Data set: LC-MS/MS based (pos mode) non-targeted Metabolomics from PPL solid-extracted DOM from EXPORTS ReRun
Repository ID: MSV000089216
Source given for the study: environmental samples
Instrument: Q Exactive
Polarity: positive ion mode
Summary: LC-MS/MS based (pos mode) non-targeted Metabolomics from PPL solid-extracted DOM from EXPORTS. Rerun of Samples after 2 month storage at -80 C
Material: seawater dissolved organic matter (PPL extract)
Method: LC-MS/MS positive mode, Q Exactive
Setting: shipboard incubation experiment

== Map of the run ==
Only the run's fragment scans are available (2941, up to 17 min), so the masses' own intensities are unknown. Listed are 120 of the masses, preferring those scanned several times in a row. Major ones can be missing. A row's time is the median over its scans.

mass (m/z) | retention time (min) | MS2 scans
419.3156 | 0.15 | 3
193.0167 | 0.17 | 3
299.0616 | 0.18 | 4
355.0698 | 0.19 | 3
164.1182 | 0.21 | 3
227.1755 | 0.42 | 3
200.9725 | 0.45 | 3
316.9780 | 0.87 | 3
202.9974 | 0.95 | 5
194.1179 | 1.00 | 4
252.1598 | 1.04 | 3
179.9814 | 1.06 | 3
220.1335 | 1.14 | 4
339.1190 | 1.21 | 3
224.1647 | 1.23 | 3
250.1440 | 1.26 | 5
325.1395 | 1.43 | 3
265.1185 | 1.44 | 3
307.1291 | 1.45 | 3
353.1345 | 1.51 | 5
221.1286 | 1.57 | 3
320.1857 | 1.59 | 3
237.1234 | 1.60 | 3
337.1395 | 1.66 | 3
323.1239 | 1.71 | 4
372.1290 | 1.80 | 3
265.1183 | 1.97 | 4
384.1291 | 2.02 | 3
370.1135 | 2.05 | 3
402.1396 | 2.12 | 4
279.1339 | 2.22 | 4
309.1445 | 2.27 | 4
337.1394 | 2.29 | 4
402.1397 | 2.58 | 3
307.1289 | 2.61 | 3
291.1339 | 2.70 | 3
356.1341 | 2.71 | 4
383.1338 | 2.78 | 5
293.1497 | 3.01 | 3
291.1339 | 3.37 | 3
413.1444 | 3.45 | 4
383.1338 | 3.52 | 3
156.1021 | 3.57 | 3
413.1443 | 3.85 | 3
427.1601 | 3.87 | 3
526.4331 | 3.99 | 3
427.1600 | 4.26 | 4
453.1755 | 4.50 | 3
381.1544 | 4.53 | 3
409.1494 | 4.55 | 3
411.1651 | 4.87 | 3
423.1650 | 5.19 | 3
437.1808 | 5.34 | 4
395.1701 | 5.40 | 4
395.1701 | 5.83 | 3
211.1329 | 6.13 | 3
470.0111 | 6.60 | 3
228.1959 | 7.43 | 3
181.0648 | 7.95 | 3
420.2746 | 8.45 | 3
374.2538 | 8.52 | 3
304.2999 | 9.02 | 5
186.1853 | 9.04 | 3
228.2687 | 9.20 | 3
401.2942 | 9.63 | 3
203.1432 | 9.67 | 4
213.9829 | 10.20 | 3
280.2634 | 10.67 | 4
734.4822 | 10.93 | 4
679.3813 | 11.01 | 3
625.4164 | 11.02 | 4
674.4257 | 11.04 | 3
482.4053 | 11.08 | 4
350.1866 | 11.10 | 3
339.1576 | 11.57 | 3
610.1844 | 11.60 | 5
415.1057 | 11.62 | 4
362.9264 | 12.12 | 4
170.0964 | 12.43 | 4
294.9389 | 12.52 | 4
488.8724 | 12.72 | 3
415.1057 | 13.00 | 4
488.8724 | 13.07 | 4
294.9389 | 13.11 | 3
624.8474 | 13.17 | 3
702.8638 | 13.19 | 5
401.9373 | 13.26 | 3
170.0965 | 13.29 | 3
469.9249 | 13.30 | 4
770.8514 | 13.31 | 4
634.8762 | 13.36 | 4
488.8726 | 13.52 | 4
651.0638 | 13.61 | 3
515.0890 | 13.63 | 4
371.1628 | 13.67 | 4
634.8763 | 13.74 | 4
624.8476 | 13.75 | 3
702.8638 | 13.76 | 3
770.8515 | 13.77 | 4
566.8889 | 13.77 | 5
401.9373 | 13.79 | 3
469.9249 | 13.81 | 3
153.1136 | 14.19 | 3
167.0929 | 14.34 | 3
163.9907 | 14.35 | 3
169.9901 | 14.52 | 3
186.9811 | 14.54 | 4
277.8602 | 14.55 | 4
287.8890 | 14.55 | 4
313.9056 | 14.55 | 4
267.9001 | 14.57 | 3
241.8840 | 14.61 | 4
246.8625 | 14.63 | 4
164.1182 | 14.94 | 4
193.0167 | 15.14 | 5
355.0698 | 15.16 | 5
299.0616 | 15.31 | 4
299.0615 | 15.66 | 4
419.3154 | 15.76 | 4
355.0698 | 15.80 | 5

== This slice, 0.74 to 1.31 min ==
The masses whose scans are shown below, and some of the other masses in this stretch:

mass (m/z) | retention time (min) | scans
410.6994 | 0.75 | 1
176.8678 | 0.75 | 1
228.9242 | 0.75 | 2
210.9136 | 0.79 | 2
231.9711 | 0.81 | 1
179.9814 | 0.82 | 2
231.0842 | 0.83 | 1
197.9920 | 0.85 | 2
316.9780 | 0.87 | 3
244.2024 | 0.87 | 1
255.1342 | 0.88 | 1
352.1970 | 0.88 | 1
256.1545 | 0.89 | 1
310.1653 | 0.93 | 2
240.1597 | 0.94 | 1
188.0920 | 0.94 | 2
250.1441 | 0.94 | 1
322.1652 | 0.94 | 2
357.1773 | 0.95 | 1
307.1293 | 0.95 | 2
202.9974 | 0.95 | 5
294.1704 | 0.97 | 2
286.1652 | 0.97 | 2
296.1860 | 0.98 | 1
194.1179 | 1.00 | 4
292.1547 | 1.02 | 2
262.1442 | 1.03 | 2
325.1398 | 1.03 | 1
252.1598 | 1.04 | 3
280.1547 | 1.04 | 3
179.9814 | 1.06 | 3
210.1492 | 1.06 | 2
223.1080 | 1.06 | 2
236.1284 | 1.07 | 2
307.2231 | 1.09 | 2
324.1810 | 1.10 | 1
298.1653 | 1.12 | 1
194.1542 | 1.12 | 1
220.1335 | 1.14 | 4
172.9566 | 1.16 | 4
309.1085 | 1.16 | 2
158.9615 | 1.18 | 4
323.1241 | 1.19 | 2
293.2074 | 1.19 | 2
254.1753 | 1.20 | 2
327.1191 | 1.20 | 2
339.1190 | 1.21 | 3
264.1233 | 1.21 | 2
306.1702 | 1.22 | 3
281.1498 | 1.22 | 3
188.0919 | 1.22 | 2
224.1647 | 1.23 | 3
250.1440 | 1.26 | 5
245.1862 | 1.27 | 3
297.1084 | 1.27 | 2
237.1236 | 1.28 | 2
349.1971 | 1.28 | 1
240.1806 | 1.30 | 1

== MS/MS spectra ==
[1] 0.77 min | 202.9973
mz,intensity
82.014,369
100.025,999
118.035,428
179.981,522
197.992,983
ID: Reads as magnesium adduct ion (MgC4H7N2O4S+).

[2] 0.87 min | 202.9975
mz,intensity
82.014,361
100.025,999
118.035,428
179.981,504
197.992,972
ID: Reads as magnesium adduct ion (MgC4H7N2O4S+).

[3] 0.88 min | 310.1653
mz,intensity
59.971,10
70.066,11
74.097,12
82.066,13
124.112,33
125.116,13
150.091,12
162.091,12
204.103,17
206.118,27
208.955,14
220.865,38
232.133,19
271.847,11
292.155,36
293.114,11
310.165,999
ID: Tentative composition C16H24NO5+. A better scan would help confirm this.
Peaks:
- 310.165 = C16H24NO5+ (precursor)
- 292.155 = C16H22NO4+ loss of H2O
- 232.133 = C14H18NO2+ loss of C2H6O3
- 206.118 = C12H16NO2+
- 204.103 = C12H14NO2+
- 162.091 = C10H12NO+
- 150.091 = C9H12NO+
- 124.112 = C8H14N+
- 82.066 = C5H8N+
- 74.097 = C4H12N+
- 70.066 = C4H8N+

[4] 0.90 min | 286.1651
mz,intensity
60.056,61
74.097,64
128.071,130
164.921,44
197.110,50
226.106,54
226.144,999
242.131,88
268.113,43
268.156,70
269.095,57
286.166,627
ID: The ion is C14H24NO5+.
Peaks:
- 286.166 = C14H24NO5+ (precursor)
- 268.156 = C14H22NO4+ loss of H2O
- 226.144 = C12H20NO3+ loss of C2H4O2
- 128.071 = C6H10NO2+
- 74.097 = C4H12N+

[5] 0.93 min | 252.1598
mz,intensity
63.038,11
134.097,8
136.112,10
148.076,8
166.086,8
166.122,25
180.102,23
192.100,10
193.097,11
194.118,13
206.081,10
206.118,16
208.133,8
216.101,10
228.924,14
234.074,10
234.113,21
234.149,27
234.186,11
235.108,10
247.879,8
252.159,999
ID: Tentative composition C14H22NO3+.
Peaks:
- 252.159 = C14H22NO3+ (precursor)
- 234.149 = C14H20NO2+ loss of H2O
- 208.133 = C12H18NO2+ loss of C2H4O
- 206.118 = C12H16NO2+ loss of C2H6O
- 194.118 = C11H16NO2+ loss of C3H6O
- 180.102 = C10H14NO2+ loss of C4H8O
- 166.122 = C10H16NO+ loss of C4H6O2
- 166.086 = C9H12NO2+ loss of C5H10O
- 148.076 = C9H10NO+
- 136.112 = C9H14N+
- 134.097 = C9H12N+

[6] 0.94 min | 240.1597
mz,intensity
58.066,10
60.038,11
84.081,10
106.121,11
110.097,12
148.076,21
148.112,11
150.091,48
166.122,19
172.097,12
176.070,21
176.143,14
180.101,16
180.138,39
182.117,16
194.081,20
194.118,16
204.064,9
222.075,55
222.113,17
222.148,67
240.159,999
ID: The ion is C13H22NO3+.

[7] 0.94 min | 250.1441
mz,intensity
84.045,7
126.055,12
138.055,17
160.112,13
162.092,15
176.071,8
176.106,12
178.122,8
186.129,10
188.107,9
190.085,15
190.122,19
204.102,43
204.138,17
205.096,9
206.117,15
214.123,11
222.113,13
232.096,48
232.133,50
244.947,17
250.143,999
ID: The ion is C14H20NO3+.
Peaks:
- 250.143 = C14H20NO3+ (precursor)
- 232.133 = C14H18NO2+ loss of H2O
- 222.113 = C12H16NO3+ loss of C2H4
- 214.123 = C14H16NO+ loss of 2 H2O
- 204.102 = C12H14NO2+ loss of C2H6O
- 186.129 = C13H16N+ loss of CH2O2 + H2O
- 178.122 = C11H16NO+ loss of C3H4O2
- 176.071 = C10H10NO2+ loss of C4H10O
- 162.092 = C10H12NO+ loss of C4H8O2
- 160.112 = C11H14N+ loss of C3H6O3
- 138.055 = C7H8NO2+
- 126.055 = C6H8NO2+
- 84.045 = C4H6NO+

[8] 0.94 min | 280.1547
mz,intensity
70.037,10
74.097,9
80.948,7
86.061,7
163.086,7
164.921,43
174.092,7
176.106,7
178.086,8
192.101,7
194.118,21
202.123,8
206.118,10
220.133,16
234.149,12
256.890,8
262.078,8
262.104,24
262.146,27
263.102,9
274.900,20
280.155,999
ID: Tentative composition C15H22NO4+.

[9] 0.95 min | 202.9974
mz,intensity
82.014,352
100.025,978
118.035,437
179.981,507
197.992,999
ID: Reads as magnesium adduct ion (MgC4H7N2O4S+).

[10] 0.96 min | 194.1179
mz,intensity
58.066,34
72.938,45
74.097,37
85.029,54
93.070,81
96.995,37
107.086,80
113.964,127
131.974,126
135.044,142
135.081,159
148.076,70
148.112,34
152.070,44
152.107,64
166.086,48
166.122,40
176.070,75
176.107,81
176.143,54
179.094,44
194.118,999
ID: Tentative composition C11H16NO2+.
Peaks:
- 194.118 = C11H16NO2+ (precursor)
- 179.094 = C10H13NO2+•
- 176.107 = C11H14NO+ loss of H2O
- 166.122 = C10H16NO+ loss of CO
- 152.107 = C9H14NO+ loss of C2H2O
- 152.070 = C8H10NO2+ loss of C3H6
- 148.112 = C10H14N+ loss of CH2O2
- 148.076 = C9H10NO+ loss of C2H6O
- 135.081 = C9H11O+ loss of C2H5NO
- 135.044 = C8H7O2+ loss of C3H9N
- 107.086 = C8H11+ loss of C3H5NO2
- 93.070 = C7H9+
- 85.029 = C4H5O2+
- 74.097 = C4H12N+
- 58.066 = C3H8N+

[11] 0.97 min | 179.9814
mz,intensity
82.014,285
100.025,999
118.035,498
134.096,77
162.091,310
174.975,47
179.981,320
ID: Precursor loses SO3 to 100.025. Formula: undetermined. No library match.

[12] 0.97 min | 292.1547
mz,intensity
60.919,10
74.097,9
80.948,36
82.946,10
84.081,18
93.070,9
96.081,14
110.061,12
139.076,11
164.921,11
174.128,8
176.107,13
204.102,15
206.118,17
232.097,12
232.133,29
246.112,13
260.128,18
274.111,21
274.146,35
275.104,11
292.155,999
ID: Tentative composition C16H22NO4+.

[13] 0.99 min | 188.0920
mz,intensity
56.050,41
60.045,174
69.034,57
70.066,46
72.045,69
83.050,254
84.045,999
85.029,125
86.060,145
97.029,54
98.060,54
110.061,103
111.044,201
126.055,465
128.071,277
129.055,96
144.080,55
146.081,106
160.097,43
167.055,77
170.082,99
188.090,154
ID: The ion is C8H14NO4+.
Peaks:
- 188.090 = C8H14NO4+ (precursor)
- 170.082 = C8H12NO3+ loss of H2O
- 160.097 = C7H14NO3+ loss of CO
- 146.081 = C6H12NO3+ loss of C2H2O
- 129.055 = C6H9O3+ loss of C2H5NO
- 128.071 = C6H10NO2+ loss of C2H4O2
- 126.055 = C6H8NO2+ loss of C2H6O2
- 111.044 = C6H7O2+ loss of C2H7NO2
- 110.061 = C6H8NO+ loss of C2H6O3
- 98.060 = C5H8NO+ loss of C3H6O3
- 97.029 = C5H5O2+ loss of C3H9NO2
- 86.060 = C4H8NO+
- 85.029 = C4H5O2+
- 84.045 = C4H6NO+
- 83.050 = C5H7O+
- 72.045 = C3H6NO+
- 70.066 = C4H8N+
- 69.034 = C4H5O+
- 60.045 = C2H6NO+
- 56.050 = C3H6N+

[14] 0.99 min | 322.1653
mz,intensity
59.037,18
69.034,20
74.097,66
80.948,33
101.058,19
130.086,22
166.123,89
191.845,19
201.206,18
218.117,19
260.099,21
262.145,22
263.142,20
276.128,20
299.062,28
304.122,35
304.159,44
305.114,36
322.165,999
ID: Tentative composition C17H24NO5+. A better scan would help confirm this.

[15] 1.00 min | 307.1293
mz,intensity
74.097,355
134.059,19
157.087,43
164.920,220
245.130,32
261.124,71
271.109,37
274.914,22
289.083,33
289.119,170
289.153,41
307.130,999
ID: Tentative composition C15H19N2O5+. A better scan would help confirm this.
Peaks:
- 307.130 = C15H19N2O5+ (precursor)
- 289.119 = C15H17N2O4+ loss of H2O
- 271.109 = C15H15N2O3+ loss of 2 H2O
- 261.124 = C14H17N2O3+ loss of CH2O2
- 245.130 = C14H17N2O2+ loss of CH2O3
- 157.087 = C8H13O3+
- 74.097 = C4H12N+

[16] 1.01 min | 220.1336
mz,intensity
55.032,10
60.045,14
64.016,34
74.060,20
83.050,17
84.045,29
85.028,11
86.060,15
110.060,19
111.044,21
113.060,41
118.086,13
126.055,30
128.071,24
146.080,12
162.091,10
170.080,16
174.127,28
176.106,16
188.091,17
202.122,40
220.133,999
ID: Ion C13H18NO2+, likely [M+H]+ of C13H17NO2; structure open.
Peaks:
- 220.133 = C13H18NO2+ (precursor)
- 162.091 = C10H12NO+ loss of C3H6O
- 128.071 = C6H10NO2+ loss of C7H8
- 126.055 = C6H8NO2+ loss of C7H10
- 118.086 = C5H12NO2+
- 113.060 = C6H9O2+
- 111.044 = C6H7O2+
- 110.060 = C6H8NO+
- 86.060 = C4H8NO+
- 85.028 = C4H5O2+
- 84.045 = C4H6NO+
- 83.050 = C5H7O+
- 74.060 = C3H8NO+
- 60.045 = C2H6NO+

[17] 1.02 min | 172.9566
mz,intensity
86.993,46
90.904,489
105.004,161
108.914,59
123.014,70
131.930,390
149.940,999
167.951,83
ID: Reads as inorganic or metal-containing ion.

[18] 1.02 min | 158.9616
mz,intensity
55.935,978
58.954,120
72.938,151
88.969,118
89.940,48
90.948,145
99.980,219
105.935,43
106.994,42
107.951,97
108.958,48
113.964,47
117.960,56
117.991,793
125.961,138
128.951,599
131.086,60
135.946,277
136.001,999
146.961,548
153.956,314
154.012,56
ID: Reads as salt cluster ion.

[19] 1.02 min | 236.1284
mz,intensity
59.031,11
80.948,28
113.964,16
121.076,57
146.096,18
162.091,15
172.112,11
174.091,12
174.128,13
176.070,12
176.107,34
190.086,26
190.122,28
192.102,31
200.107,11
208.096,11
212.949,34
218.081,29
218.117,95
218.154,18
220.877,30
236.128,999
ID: Tentative composition C13H18NO3+.

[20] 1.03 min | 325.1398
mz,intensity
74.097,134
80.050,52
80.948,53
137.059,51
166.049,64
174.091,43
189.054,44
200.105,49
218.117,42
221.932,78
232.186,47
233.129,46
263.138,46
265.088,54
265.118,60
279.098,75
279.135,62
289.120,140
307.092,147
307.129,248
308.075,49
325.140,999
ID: Tentative composition C15H21N2O6+.
Peaks:
- 325.140 = C15H21N2O6+ (precursor)
- 307.129 = C15H19N2O5+ loss of H2O
- 289.120 = C15H17N2O4+ loss of 2 H2O
- 279.135 = C14H19N2O4+ loss of CH2O2
- 279.098 = C13H15N2O5+ loss of C2H6O
- 233.129 = C13H17N2O2+ loss of C2H4O4
- 189.054 = C11H9O3+
- 174.091 = C11H12NO+
- 137.059 = C8H9O2+
- 80.050 = C5H6N+
- 74.097 = C4H12N+

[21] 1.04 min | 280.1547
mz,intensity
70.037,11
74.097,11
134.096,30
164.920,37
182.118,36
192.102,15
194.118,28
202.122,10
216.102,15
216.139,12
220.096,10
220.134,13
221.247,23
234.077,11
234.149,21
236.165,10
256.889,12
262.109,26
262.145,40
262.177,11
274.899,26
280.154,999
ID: The ion is C15H22NO4+.
Peaks:
- 280.154 = C15H22NO4+ (precursor)
- 262.145 = C15H20NO3+ loss of H2O
- 236.165 = C14H22NO2+ loss of CO2
- 234.149 = C14H20NO2+ loss of CH2O2
- 220.134 = C13H18NO2+ loss of C2H4O2
- 216.139 = C14H18NO+ loss of CH2O2 + H2O
- 216.102 = C13H14NO2+
- 202.122 = C13H16NO+ loss of C2H6O3
- 194.118 = C11H16NO2+ loss of C4H6O2
- 192.102 = C11H14NO2+ loss of C4H8O2
- 182.118 = C10H16NO2+ loss of C5H6O2
- 134.096 = C9H12N+
- 74.097 = C4H12N+

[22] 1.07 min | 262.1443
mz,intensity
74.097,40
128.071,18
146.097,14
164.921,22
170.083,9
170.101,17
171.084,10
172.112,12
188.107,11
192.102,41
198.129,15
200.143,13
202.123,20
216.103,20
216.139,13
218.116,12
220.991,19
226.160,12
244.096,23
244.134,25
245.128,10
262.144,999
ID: The ion is C15H20NO3+.
Peaks:
- 262.144 = C15H20NO3+ (precursor)
- 244.134 = C15H18NO2+ loss of H2O
- 216.139 = C14H18NO+ loss of CH2O2
- 216.103 = C13H14NO2+ loss of C2H6O
- 202.123 = C13H16NO+ loss of C2H4O2
- 198.129 = C14H16N+ loss of CH2O2 + H2O
- 192.102 = C11H14NO2+ loss of C4H6O
- 188.107 = C12H14NO+ loss of C3H6O2
- 172.112 = C12H14N+ loss of C3H6O3
- 146.097 = C10H12N+
- 128.071 = C6H10NO2+
- 74.097 = C4H12N+

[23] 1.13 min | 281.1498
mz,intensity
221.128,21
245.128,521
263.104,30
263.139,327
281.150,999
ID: The ion is C14H21N2O4+.
Peaks:
- 281.150 = C14H21N2O4+ (precursor)
- 263.139 = C14H19N2O3+ loss of H2O
- 245.128 = C14H17N2O2+ loss of 2 H2O
- 221.128 = C12H17N2O2+ loss of C2H4O2
Ranked candidates for C14H20N2O4 [M+H]+:
- 16% NCCCC(NC(Cc1ccccc1)C(=O)O)C(=O)O
- 9% 2,5-bis(propylamino)terephthalic acid, CCCNc1cc(C(=O)O)c(NCCC)cc1C(=O)O
- 75% something else

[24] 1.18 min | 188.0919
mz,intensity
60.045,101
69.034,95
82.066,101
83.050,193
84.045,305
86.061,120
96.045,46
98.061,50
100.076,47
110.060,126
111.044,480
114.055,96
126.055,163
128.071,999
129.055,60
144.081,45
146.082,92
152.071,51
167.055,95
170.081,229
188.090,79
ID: The ion is C8H14NO4+.
Peaks:
- 188.090 = C8H14NO4+ (precursor)
- 170.081 = C8H12NO3+ loss of H2O
- 152.071 = C8H10NO2+ loss of 2 H2O
- 146.082 = C6H12NO3+ loss of C2H2O
- 129.055 = C6H9O3+ loss of C2H5NO
- 128.071 = C6H10NO2+ loss of C2H4O2
- 126.055 = C6H8NO2+ loss of C2H6O2
- 114.055 = C5H8NO2+ loss of C3H6O2
- 111.044 = C6H7O2+ loss of C2H7NO2
- 110.060 = C6H8NO+ loss of C2H6O3
- 100.076 = C5H10NO+ loss of C3H4O3
- 98.061 = C5H8NO+ loss of C3H6O3
- 96.045 = C5H6NO+ loss of C3H8O3
- 86.061 = C4H8NO+
- 84.045 = C4H6NO+
- 83.050 = C5H7O+
- 82.066 = C5H8N+
- 69.034 = C4H5O+
- 60.045 = C2H6NO+

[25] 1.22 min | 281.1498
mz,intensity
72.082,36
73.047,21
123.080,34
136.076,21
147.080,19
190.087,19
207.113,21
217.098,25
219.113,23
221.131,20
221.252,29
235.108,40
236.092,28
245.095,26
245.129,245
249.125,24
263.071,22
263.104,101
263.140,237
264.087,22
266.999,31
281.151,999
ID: The ion is C14H21N2O4+.
Peaks:
- 281.151 = C14H21N2O4+ (precursor)
- 263.140 = C14H19N2O3+ loss of H2O
- 249.125 = C13H17N2O3+ loss of CH4O
- 245.129 = C14H17N2O2+ loss of 2 H2O
- 236.092 = C12H14NO4+ loss of C2H7N
- 235.108 = C12H15N2O3+ loss of C2H6O
- 219.113 = C12H15N2O2+ loss of C2H6O2
- 217.098 = C12H13N2O2+
- 207.113 = C11H15N2O2+ loss of C3H6O2
- 190.087 = C11H12NO2+ loss of C3H9NO2
- 147.080 = C10H11O+
- 136.076 = C8H10NO+
- 123.080 = C8H11O+
- 72.082 = C4H10N+

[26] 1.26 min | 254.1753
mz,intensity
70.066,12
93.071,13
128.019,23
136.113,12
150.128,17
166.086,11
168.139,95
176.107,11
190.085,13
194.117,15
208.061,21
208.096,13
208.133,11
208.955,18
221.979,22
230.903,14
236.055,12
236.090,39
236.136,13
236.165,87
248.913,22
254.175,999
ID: The ion is C14H24NO3+.
Peaks:
- 254.175 = C14H24NO3+ (precursor)
- 236.165 = C14H22NO2+ loss of H2O
- 176.107 = C11H14NO+
- 168.139 = C10H18NO+ loss of C4H6O2
- 150.128 = C10H16N+
- 136.113 = C9H14N+
- 93.071 = C7H9+
- 70.066 = C4H8N+

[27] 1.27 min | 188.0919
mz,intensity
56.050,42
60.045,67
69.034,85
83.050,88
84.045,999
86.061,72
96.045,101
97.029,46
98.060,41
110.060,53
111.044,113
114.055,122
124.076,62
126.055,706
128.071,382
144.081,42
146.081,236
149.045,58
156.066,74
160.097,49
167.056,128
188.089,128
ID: The ion is C8H14NO4+.
Peaks:
- 160.097 = C7H14NO3+ loss of CO
- 156.066 = C7H10NO3+ loss of CH4O
- 146.081 = C6H12NO3+ loss of C2H2O
- 128.071 = C6H10NO2+ loss of C2H4O2
- 126.055 = C6H8NO2+ loss of C2H6O2
- 124.076 = C7H10NO+ loss of CH2O2 + H2O
- 114.055 = C5H8NO2+ loss of C3H6O2
- 111.044 = C6H7O2+ loss of C2H7NO2
- 110.060 = C6H8NO+ loss of C2H6O3
- 98.060 = C5H8NO+ loss of C3H6O3
- 97.029 = C5H5O2+ loss of C3H9NO2
- 96.045 = C5H6NO+ loss of C3H8O3
- 86.061 = C4H8NO+
- 84.045 = C4H6NO+
- 83.050 = C5H7O+
- 69.034 = C4H5O+
- 60.045 = C2H6NO+
- 56.050 = C3H6N+

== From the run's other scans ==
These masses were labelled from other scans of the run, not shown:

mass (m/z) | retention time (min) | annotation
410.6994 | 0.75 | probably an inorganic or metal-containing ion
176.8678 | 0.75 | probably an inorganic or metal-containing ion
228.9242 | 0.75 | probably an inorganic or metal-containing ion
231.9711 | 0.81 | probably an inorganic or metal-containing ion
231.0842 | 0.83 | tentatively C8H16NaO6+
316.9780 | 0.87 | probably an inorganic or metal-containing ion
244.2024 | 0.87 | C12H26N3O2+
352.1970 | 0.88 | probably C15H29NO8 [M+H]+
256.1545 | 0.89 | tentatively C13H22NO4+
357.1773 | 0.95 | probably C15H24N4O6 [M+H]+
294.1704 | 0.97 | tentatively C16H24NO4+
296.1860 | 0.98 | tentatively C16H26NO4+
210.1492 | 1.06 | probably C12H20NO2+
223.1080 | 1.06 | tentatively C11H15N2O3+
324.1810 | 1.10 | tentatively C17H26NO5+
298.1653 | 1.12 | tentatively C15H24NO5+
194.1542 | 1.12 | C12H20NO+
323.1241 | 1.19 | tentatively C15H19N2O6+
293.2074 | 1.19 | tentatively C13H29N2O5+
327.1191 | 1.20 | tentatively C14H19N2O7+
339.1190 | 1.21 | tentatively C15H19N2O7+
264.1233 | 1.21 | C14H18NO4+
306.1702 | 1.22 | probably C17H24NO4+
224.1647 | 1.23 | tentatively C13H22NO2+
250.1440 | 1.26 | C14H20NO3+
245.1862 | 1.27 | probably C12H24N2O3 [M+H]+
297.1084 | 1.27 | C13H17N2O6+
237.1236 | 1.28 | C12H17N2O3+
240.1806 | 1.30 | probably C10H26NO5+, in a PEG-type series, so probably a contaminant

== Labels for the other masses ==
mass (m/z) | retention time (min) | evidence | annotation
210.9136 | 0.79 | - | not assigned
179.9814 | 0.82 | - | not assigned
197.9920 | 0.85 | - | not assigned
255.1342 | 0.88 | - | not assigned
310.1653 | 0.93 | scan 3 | tentatively C16H24NO5+
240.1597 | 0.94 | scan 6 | probably C13H22NO3+
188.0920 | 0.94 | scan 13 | C8H14NO4+
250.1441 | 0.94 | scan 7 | C14H20NO3+
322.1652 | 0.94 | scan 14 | tentatively C17H24NO5+
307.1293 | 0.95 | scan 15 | tentatively C15H19N2O5+
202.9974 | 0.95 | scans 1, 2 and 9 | probably a magnesium adduct ion
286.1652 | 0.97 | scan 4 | C14H24NO5+
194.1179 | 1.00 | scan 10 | tentatively C11H16NO2+
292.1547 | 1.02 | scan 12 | tentatively C16H22NO4+
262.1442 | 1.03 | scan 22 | C15H20NO3+
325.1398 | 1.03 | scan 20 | tentatively C15H21N2O6+
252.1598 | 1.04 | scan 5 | tentatively C14H22NO3+
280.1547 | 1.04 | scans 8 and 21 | tentatively C15H22NO4+
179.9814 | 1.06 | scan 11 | not assigned
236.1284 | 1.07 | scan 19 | tentatively C13H18NO3+
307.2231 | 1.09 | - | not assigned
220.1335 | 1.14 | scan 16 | probably C13H17NO2 [M+H]+
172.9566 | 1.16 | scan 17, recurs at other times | probably an inorganic or metal-containing ion (perhaps background, or a peak's tail)
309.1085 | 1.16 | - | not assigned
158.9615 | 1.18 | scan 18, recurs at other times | probably a salt cluster ion (perhaps background, or a peak's tail)
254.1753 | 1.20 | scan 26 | C14H24NO3+
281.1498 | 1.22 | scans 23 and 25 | C14H21N2O4+
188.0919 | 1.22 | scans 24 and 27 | C8H14NO4+
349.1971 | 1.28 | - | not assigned